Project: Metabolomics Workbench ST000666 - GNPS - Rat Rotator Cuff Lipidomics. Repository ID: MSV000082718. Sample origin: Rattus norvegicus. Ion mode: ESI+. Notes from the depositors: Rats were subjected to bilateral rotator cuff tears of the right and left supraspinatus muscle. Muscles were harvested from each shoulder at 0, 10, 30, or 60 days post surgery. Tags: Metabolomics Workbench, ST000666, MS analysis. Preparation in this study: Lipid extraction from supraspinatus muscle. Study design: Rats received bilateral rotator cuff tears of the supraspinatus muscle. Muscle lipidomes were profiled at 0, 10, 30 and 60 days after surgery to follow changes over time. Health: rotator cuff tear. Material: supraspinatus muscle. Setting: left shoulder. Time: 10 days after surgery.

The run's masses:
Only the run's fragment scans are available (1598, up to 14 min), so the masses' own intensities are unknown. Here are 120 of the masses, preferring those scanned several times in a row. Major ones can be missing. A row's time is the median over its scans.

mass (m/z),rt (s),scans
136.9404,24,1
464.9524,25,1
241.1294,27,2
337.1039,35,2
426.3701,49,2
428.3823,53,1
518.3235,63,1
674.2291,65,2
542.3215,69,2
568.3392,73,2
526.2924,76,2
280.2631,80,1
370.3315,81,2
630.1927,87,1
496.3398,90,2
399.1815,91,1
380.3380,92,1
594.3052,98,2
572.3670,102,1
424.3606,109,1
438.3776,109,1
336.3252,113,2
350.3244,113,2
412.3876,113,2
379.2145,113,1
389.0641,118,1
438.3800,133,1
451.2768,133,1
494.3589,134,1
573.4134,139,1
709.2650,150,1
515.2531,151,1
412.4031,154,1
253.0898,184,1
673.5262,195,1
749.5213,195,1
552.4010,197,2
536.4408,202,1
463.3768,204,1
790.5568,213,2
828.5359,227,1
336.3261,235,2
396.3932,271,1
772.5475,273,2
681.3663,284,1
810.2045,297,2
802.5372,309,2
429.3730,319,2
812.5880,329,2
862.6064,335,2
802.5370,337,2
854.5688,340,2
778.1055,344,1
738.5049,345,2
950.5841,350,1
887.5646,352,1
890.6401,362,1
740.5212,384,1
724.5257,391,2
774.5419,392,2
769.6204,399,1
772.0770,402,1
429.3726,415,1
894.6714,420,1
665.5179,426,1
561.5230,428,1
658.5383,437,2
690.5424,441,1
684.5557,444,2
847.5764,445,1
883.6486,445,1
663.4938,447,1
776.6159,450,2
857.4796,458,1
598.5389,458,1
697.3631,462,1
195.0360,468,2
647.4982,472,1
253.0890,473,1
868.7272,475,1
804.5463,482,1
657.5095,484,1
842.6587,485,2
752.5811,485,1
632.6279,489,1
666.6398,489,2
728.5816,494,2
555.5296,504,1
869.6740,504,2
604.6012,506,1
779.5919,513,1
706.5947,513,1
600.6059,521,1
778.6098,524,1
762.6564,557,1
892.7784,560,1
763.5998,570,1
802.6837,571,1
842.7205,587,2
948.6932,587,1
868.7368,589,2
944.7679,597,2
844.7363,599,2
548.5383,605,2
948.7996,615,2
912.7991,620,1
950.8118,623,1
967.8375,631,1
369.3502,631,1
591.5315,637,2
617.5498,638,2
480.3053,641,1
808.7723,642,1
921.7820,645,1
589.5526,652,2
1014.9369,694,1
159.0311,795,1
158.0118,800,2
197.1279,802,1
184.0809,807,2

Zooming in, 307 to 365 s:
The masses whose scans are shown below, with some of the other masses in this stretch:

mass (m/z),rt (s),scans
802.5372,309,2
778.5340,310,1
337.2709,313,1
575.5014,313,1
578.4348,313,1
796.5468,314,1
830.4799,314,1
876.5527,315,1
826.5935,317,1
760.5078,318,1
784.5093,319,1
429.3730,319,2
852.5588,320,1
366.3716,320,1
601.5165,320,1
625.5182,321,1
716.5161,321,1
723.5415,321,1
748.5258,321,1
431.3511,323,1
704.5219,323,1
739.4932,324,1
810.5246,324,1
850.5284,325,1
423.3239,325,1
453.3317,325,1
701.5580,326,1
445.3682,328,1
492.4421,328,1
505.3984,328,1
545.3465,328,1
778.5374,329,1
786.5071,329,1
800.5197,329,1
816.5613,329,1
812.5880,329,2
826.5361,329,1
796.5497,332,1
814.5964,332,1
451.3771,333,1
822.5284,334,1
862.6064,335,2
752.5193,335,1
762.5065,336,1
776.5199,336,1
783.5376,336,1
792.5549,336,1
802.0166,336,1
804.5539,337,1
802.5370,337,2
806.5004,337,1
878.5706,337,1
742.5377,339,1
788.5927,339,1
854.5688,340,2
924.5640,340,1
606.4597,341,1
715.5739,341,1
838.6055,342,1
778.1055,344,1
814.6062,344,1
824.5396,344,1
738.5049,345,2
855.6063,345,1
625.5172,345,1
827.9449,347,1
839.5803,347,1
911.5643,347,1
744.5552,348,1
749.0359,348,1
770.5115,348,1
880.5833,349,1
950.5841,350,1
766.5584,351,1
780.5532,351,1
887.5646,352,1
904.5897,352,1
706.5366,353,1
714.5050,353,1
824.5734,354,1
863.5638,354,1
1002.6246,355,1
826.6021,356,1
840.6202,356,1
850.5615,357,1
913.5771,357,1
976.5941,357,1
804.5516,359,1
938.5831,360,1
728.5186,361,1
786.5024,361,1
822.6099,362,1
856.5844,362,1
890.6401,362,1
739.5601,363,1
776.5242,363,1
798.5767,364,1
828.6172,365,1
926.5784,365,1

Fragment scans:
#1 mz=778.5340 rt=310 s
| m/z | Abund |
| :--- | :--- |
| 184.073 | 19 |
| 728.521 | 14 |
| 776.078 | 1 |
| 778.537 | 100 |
Likely formula C44H76NO8P ([M+H]+, ion C44H77NO8P+). (p = 0.82). Likely class: Glycerophospholipids.
Peak formulas, by exact mass: 184.073 = C5H15NO4P+ | 728.521 = C40H75NO8P+ | 778.537 = C44H77NO8P+ (precursor)

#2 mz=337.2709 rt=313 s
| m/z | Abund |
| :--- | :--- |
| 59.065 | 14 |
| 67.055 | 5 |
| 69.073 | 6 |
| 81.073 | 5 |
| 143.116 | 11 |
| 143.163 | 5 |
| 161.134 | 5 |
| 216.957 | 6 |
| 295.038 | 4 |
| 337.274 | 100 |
Best ion formula, uncertain: C21H37O3+. A better scan would help confirm this.

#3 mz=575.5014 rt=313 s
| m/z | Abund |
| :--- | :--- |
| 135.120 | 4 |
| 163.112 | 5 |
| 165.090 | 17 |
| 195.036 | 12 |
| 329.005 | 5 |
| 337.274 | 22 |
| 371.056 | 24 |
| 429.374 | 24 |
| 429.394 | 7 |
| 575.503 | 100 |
Best ion formula, uncertain: C37H67O4+.

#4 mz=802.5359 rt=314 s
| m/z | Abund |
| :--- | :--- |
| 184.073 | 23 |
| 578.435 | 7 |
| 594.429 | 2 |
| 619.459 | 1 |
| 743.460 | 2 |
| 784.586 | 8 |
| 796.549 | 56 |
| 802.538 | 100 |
Best ion formula, uncertain: C46H77NO8P+.

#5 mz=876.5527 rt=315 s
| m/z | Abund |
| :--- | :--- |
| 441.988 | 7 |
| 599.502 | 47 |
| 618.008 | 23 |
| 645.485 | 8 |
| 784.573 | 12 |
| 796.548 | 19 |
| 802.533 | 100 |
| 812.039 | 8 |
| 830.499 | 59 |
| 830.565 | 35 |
Best ion formula, uncertain: C45H83NO13P+. A better scan would help confirm this.

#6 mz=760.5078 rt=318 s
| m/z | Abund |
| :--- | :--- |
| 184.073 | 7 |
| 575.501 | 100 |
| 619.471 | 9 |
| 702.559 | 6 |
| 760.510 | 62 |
Lipid: PS 34:2 (C40H74NO10P, [M+H]+).
Peak formulas, by exact mass: 575.501 = C37H67O4+ | 619.471 = C34H68O7P+ | 760.510 = C40H75NO10P+ (precursor)

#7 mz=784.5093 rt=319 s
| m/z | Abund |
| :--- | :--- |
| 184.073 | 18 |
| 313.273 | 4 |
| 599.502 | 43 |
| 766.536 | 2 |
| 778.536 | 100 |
[M+H]+ of PS 36:4, C42H74NO10P (rule-based lipid annotation).
Peak formulas, by exact mass: 313.273 = C19H37O3+ | 599.502 = C39H67O4+

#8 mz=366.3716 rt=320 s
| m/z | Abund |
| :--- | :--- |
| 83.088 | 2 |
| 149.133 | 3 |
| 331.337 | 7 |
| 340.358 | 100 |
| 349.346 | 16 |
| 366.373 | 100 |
Composition C24H48NO+; not identified further. (p = 0.95).
Peak formulas, by exact mass: 331.337 = C24H43+ | 340.358 = C22H46NO+ | 349.346 = C24H45O+ | 366.373 = C24H48NO+ (precursor)

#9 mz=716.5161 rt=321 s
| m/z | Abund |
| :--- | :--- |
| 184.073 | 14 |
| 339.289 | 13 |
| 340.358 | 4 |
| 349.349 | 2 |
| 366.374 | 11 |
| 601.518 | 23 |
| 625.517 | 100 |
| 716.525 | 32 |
Best ion formula, uncertain: C39H75NO8P+. A better scan would help confirm this.

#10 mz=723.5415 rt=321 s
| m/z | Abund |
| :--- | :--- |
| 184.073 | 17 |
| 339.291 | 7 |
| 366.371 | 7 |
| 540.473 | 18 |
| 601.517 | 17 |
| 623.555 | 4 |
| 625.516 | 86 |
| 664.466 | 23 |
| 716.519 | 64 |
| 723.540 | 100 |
Composition C39H77N2NaO6P+; not identified further.

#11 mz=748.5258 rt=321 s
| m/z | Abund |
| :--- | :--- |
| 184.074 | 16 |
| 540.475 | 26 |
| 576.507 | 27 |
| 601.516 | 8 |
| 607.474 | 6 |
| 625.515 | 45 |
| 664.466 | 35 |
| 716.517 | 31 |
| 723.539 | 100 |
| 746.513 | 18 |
Best ion formula, uncertain: C43H75NO7P+.

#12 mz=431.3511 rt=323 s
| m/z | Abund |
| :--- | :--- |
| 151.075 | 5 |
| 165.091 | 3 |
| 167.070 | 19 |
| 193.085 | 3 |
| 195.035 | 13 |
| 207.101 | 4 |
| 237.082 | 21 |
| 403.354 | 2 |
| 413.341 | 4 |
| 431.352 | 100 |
Best ion formula, uncertain: C28H47O3+. (p = 0.62).
Peak formulas, by exact mass: 151.075 = C9H11O2+ | 165.091 = C10H13O2+ | 167.070 = C9H11O3+ | 193.085 = C11H13O3+ | 207.101 = C12H15O3+ | 413.341 = C28H45O2+ | 431.352 = C28H47O3+ (precursor)
Structure candidates for C28H46O3 [M+H]+, most likely first: CC(=CCC1=C(O)C(C)=C(C)C(=O)C1=O)CCCC(C)CCCC(C)CCCC(C)C, p=0.23 | CC1=C(C)C2=C(CCC(C)(CCCC(C)CCCC(C)CCCC(C)C)O2)C(=O)C1=O, p=0.10 | Cc1c(O)cc2c(c1C)OC(C)(CCCC(C)CCCC(C)CCCC(C)C)CC2=O, p=0.04 | Cc1cc2c(c(C)c1O)C(=O)CC(C)(CCCC(C)CCCC(C)CCCC(C)C)O2, p=0.03 | other, p=0.60

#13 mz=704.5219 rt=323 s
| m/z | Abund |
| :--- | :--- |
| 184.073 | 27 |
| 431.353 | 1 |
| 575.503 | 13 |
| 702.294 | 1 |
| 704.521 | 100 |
Likely formula C38H74NO8P ([M+H]+, ion C38H75NO8P+). (p = 0.82). Likely class: Glycerophospholipids.
Peak formulas, by exact mass: 184.073 = C5H15NO4P+ | 575.503 = C37H67O4+ | 704.521 = C38H75NO8P+ (precursor)

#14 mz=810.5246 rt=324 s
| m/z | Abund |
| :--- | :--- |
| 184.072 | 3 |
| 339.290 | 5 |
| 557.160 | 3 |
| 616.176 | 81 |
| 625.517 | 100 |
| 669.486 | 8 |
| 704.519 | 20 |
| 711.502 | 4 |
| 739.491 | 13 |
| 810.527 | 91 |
Lipid: PS 38:5 (C44H76NO10P, [M+H]+).
Peak formulas, by exact mass: 339.290 = C21H39O3+ | 669.486 = C38H70O7P+ | 739.491 = C41H72O9P+ | 810.527 = C44H77NO10P+ (precursor)

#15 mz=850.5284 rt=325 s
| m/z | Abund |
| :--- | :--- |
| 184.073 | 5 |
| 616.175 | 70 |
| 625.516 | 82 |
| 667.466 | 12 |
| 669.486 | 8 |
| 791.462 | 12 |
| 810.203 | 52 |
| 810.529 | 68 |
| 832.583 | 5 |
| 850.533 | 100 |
Best ion formula, uncertain: C48H78NNaO8P+. This ion alone may not settle the call.

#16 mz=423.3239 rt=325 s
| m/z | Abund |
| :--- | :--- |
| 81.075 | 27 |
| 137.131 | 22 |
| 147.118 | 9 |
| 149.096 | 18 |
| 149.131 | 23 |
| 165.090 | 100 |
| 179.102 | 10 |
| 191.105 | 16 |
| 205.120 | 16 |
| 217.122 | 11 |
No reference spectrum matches. Formula: undetermined. Fragments with one fitting formula: 149.096 C10H13O+.

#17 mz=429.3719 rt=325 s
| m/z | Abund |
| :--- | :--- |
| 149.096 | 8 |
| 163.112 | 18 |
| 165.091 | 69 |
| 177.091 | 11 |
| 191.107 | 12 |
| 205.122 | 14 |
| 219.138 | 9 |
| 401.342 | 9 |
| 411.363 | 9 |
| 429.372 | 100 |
Composition C29H49O2+; not identified further. (p = 0.99). Likely class: Prenol lipids.
Peak formulas, by exact mass: 149.096 = C10H13O+ | 163.112 = C11H15O+ | 165.091 = C10H13O2+ | 177.091 = C11H13O2+ | 191.107 = C12H15O2+ | 205.122 = C13H17O2+ | 219.138 = C14H19O2+ | 401.342 = C27H45O2+ | 411.363 = C29H47O+ | 429.372 = C29H49O2+ (precursor)

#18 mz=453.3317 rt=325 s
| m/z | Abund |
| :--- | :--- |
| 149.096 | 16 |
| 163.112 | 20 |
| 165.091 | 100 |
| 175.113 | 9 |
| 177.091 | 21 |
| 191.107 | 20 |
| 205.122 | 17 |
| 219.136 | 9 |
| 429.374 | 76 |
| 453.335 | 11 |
Best ion formula, uncertain: C28H46NaO3+. (p = 0.61).
Peak formulas, by exact mass: 149.096 = C10H13O+ | 163.112 = C11H15O+ | 165.091 = C10H13O2+ | 175.113 = C12H15O+ | 177.091 = C11H13O2+ | 191.107 = C12H15O2+ | 205.122 = C13H17O2+ | 219.136 = C12H20NaO2+ | 453.335 = C28H46NaO3+ (precursor)
Structure candidates for C28H46O3 [M+Na]+, most likely first: Cc1c(O)cc2c(c1C=O)OC(C)(CCCC(C)CCCC(C)CCCC(C)C)CC2, p=0.15 | Cc1cc(O)c(C=O)c2c1OC(C)(CCCC(C)CCCC(C)CCCC(C)C)CC2, p=0.08 | CC(=O)Oc1ccc2c(c1)CCC(C)(CCCC(C)CCCC(C)CCCC(C)C)O2, p=0.07 | Cc1c(O)cc2c(c1C)OC(C)(CCCC(C)CCCC(C)CCCC(C)C)CC2=O, p=0.06 | CC(=O)c1c(O)ccc2c1OC(C)(CCCC(C)CCCC(C)CCCC(C)C)CC2, p=0.06 | other, p=0.58

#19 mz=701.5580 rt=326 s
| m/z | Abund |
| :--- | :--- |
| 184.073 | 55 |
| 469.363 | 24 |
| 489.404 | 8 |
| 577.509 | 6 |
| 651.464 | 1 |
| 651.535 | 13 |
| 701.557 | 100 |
Level 3: SM 34:2;O2 | C39H77N2O6P | [M+H]+.
Peak formulas, by exact mass: 184.073 = C5H15NO4P+ | 701.557 = C39H78N2O6P+ (precursor)

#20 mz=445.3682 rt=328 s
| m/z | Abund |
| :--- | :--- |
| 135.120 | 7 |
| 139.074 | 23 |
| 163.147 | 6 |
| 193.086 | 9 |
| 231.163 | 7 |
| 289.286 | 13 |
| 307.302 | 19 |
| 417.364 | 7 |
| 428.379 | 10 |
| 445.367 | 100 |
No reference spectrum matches. Formula: undetermined.

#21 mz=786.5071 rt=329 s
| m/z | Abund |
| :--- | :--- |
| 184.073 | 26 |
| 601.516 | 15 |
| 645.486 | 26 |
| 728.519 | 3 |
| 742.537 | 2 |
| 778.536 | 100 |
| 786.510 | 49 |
Best ion formula, uncertain: C45H73NO8P+. A better scan would help confirm this.

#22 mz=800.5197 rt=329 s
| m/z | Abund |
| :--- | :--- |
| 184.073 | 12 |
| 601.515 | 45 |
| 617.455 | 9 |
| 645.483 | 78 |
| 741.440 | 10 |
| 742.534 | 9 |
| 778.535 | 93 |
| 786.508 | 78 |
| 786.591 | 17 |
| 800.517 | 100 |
Best ion formula, uncertain: C44H76NNaO8P+. (p = 0.87). Likely class: Glycerophospholipids. This ion alone may not settle the call.
Peak formulas, by exact mass: 601.515 = C37H70NaO4+ | 786.508 = C43H74NNaO8P+ | 800.517 = C44H76NNaO8P+ (precursor)

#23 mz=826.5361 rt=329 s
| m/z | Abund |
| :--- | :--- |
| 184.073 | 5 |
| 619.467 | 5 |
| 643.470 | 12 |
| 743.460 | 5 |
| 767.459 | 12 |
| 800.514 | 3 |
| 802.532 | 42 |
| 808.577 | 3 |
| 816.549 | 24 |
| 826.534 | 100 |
Best ion formula, uncertain: C46H78NNaO8P+. A better scan would help confirm this.

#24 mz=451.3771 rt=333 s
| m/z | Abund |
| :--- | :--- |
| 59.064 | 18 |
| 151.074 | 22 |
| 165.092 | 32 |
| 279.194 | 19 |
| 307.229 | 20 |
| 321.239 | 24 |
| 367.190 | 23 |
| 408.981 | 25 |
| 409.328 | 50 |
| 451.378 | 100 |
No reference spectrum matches. Formula: undetermined. Fragments with one fitting formula: 165.092 C10H13O2+.

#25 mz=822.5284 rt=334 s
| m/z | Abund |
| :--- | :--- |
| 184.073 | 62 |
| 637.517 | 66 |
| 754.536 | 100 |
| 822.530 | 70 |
PS 39:6, C45H76NO10P, [M+H]+; phosphatidylserine by its class-specific fragments.

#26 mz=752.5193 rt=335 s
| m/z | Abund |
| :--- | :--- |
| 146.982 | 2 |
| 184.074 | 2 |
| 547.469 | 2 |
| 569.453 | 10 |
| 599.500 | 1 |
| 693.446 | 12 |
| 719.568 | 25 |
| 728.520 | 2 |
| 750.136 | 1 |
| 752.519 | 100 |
Best ion formula, uncertain: C40H76NNaO8P+.

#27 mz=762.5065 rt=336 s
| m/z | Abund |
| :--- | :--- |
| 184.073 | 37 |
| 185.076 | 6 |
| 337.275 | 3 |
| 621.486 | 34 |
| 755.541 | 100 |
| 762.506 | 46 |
Best ion formula, uncertain: C43H73NO8P+.

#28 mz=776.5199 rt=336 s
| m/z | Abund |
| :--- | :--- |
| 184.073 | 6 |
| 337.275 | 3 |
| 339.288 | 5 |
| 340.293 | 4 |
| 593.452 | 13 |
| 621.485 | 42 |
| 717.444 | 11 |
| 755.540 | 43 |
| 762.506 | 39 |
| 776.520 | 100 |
Best ion formula, uncertain: C44H75NO8P+. (p = 0.64).
Peak formulas, by exact mass: 184.073 = C5H15NO4P+ | 337.275 = C21H37O3+ | 339.288 = C21H39O3+ | 762.506 = C43H73NO8P+ | 776.520 = C44H75NO8P+ (precursor)

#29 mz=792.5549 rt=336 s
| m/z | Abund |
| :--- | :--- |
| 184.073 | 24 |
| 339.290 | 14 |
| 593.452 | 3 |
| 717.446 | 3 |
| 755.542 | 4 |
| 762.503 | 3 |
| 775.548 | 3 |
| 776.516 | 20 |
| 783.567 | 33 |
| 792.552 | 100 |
Best ion formula, uncertain: C45H79NO8P+. A better scan would help confirm this.

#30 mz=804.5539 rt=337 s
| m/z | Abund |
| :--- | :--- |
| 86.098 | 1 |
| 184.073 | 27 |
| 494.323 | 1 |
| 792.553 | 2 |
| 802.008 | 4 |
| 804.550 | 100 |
Level 3: PC 38:7 | C46H78NO8P | [M+H]+.
Peak formulas, by exact mass: 184.073 = C5H15NO4P+ | 804.550 = C46H79NO8P+ (precursor)

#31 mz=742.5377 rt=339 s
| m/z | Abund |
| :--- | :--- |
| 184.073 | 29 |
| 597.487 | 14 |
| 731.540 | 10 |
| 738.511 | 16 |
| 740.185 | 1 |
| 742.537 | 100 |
Best ion formula, uncertain: C41H77NO8P+. A better scan would help confirm this. (p = 0.79).
Peak formulas, by exact mass: 184.073 = C5H15NO4P+ | 742.537 = C41H77NO8P+ (precursor)

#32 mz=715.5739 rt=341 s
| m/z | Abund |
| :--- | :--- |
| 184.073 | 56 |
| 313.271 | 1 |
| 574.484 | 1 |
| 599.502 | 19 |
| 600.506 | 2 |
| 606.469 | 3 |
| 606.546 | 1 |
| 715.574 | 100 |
[M+H]+ of SM 35:2;O2, C40H79N2O6P (rule-based lipid annotation). Sum composition; the individual chains are not resolved.
Peak formulas, by exact mass: 184.073 = C5H15NO4P+ | 715.574 = C40H80N2O6P+ (precursor)

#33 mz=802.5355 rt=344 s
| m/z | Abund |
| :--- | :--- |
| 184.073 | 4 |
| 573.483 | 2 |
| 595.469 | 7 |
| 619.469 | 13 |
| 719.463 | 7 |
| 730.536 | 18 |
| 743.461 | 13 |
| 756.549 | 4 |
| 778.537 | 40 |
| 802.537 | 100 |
Best ion formula, uncertain: C44H78NNaO8P+.

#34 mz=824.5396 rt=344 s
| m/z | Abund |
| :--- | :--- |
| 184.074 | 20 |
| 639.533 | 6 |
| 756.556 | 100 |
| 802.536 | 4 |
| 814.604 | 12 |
Best ion formula, uncertain: C43H80NNaO10P+. This ion alone may not settle the call. (p = 0.73)

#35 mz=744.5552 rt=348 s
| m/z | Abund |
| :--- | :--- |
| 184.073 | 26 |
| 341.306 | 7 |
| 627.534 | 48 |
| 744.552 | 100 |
Precursor ion composition C41H79NO8P+; no structure assigned.
Peak formulas, by exact mass: 184.073 = C5H15NO4P+ | 341.306 = C21H41O3+ | 744.552 = C41H79NO8P+ (precursor)

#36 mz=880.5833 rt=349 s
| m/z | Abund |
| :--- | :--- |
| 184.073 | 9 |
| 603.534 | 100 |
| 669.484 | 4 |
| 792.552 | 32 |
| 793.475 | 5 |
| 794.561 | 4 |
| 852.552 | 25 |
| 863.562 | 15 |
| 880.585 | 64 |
Precursor ion composition C45H87NO13P+; no structure assigned.
Peak formulas, by exact mass: 184.073 = C5H15NO4P+ | 603.534 = C39H71O4+ | 863.562 = C45H84O13P+ | 880.585 = C45H87NO13P+ (precursor)

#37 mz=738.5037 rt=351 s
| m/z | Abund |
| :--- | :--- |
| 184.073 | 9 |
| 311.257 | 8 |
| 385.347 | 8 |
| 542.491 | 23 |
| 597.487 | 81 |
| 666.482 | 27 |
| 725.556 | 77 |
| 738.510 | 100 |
Composition C41H73NO8P+; not identified further. (p = 0.99). Likely class: Glycerophospholipids.
Peak formulas, by exact mass: 184.073 = C5H15NO4P+ | 311.257 = C19H35O3+ | 385.347 = C27H45O+ | 597.487 = C39H65O4+ | 738.510 = C41H73NO8P+ (precursor)

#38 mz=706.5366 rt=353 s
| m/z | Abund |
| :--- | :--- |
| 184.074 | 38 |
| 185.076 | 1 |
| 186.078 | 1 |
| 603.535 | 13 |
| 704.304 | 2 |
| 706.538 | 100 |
[M+H]+ of PC 30:0, C38H76NO8P (rule-based lipid annotation).
Peak formulas, by exact mass: 184.074 = C5H15NO4P+ | 706.538 = C38H77NO8P+ (precursor)

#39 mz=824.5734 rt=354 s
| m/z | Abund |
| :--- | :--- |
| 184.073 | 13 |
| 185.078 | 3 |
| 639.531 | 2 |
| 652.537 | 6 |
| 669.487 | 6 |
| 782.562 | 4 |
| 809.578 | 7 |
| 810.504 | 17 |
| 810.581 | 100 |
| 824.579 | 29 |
Best ion formula, uncertain: C46H83NO9P+.

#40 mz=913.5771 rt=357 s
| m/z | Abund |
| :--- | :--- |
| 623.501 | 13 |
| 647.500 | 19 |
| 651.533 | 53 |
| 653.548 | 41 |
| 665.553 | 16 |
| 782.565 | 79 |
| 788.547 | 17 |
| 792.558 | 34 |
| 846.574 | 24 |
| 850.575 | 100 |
Probably PI 40:5, C49H85O13P, as [M+H]+. (p = 0.76).
Peak formulas, by exact mass: 647.500 = C36H72O7P+ | 665.553 = C44H73O4+ | 788.547 = C46H76O10+• | 850.575 = C48H83O10P+•

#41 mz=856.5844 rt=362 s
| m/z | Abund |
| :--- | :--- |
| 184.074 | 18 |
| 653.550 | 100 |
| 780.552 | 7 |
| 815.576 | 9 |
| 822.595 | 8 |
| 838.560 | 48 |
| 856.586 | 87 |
Likely formula C50H82NO8P ([M+H]+, ion C50H83NO8P+). A better scan would help confirm this. (p = 0.72).
Peak formulas, by exact mass: 184.074 = C5H15NO4P+ | 780.552 = C44H79NO8P+ | 856.586 = C50H83NO8P+ (precursor)

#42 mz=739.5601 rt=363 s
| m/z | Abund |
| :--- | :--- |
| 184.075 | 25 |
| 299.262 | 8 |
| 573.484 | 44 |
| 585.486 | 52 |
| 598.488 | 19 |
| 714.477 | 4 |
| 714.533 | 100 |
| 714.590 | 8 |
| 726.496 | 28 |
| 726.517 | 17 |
Best ion formula, uncertain: C41H81NaO7P+. This ion alone may not settle the call.

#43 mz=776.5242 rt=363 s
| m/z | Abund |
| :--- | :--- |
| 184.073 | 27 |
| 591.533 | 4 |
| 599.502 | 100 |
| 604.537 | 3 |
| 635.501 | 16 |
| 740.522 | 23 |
Best ion formula, uncertain: C44H75NO8P+. A better scan would help confirm this. (p = 0.67).
Peak formulas, by exact mass: 184.073 = C5H15NO4P+ | 591.533 = C38H71O4+ | 599.502 = C39H67O4+

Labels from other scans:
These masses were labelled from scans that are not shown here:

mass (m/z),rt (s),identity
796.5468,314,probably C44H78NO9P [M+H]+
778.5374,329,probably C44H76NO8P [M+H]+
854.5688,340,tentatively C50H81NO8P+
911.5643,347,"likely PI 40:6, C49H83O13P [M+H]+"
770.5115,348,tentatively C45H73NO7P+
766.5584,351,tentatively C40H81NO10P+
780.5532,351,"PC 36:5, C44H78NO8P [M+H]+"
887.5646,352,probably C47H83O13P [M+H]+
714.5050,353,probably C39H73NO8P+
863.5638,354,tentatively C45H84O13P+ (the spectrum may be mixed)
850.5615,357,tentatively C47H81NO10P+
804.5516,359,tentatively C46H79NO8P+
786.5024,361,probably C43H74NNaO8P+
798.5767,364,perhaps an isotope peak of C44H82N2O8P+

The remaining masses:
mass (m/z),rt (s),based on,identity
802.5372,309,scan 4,tentatively C46H77NO8P+
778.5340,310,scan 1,probably C44H76NO8P [M+H]+
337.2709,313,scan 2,tentatively C21H37O3+
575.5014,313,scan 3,tentatively C37H67O4+
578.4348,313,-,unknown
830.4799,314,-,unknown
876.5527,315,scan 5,tentatively C45H83NO13P+
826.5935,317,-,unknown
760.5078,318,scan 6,"PS 34:2, C40H74NO10P [M+H]+"
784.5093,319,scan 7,"PS 36:4, C42H74NO10P [M+H]+"
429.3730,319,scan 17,C29H49O2+
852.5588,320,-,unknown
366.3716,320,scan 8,C24H48NO+
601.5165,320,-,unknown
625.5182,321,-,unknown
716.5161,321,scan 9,tentatively C39H75NO8P+
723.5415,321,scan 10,probably C39H77N2NaO6P+
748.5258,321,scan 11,tentatively C43H75NO7P+
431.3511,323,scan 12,tentatively C28H47O3+
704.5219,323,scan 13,probably C38H74NO8P [M+H]+
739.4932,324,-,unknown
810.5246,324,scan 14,"PS 38:5, C44H76NO10P [M+H]+"
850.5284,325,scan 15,tentatively C48H78NNaO8P+
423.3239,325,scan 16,unknown
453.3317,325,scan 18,tentatively C28H46NaO3+
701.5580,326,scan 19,"SM 34:2;O2, C39H77N2O6P [M+H]+"
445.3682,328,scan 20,unknown
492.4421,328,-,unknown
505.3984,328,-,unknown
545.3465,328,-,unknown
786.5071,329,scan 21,tentatively C45H73NO8P+
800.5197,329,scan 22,tentatively C44H76NNaO8P+
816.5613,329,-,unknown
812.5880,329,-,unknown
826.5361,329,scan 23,tentatively C46H78NNaO8P+
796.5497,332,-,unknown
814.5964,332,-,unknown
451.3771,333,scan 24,unknown
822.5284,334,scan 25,"PS 39:6, C45H76NO10P [M+H]+"
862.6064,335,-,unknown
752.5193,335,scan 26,tentatively C40H76NNaO8P+
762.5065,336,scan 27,tentatively C43H73NO8P+
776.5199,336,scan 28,tentatively C44H75NO8P+
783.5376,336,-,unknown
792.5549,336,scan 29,tentatively C45H79NO8P+
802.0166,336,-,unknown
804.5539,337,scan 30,"PC 38:7, C46H78NO8P [M+H]+"
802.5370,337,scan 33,tentatively C44H78NNaO8P+
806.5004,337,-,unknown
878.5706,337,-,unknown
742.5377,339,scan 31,tentatively C41H77NO8P+
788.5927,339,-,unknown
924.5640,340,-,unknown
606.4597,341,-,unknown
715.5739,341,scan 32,"SM 35:2;O2, C40H79N2O6P [M+H]+"
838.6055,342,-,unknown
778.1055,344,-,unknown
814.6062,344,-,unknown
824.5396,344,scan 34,tentatively C43H80NNaO10P+
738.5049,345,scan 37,C41H73NO8P+
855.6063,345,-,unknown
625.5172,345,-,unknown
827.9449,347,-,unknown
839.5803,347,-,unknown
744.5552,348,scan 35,C41H79NO8P+
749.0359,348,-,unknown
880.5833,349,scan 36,C45H87NO13P+
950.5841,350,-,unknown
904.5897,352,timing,probably [M+NH4]+ of the molecule that gives 887.5646 (C47H83O13P)
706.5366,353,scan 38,"PC 30:0, C38H76NO8P [M+H]+"
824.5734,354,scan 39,tentatively C46H83NO9P+
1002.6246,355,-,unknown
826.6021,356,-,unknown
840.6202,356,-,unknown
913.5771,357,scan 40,"likely PI 40:5, C49H85O13P [M+H]+"
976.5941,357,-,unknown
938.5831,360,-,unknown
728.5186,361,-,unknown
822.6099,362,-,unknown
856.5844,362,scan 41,probably C50H82NO8P [M+H]+
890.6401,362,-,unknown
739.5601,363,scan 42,tentatively C41H81NaO7P+
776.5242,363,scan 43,tentatively C44H75NO8P+
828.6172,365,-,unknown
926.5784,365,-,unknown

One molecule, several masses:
- At 352 s, 2 masses probably come from one molecule, C47H83O13P: 887.5646 [M+H]+ and 904.5897 [M+NH4]+.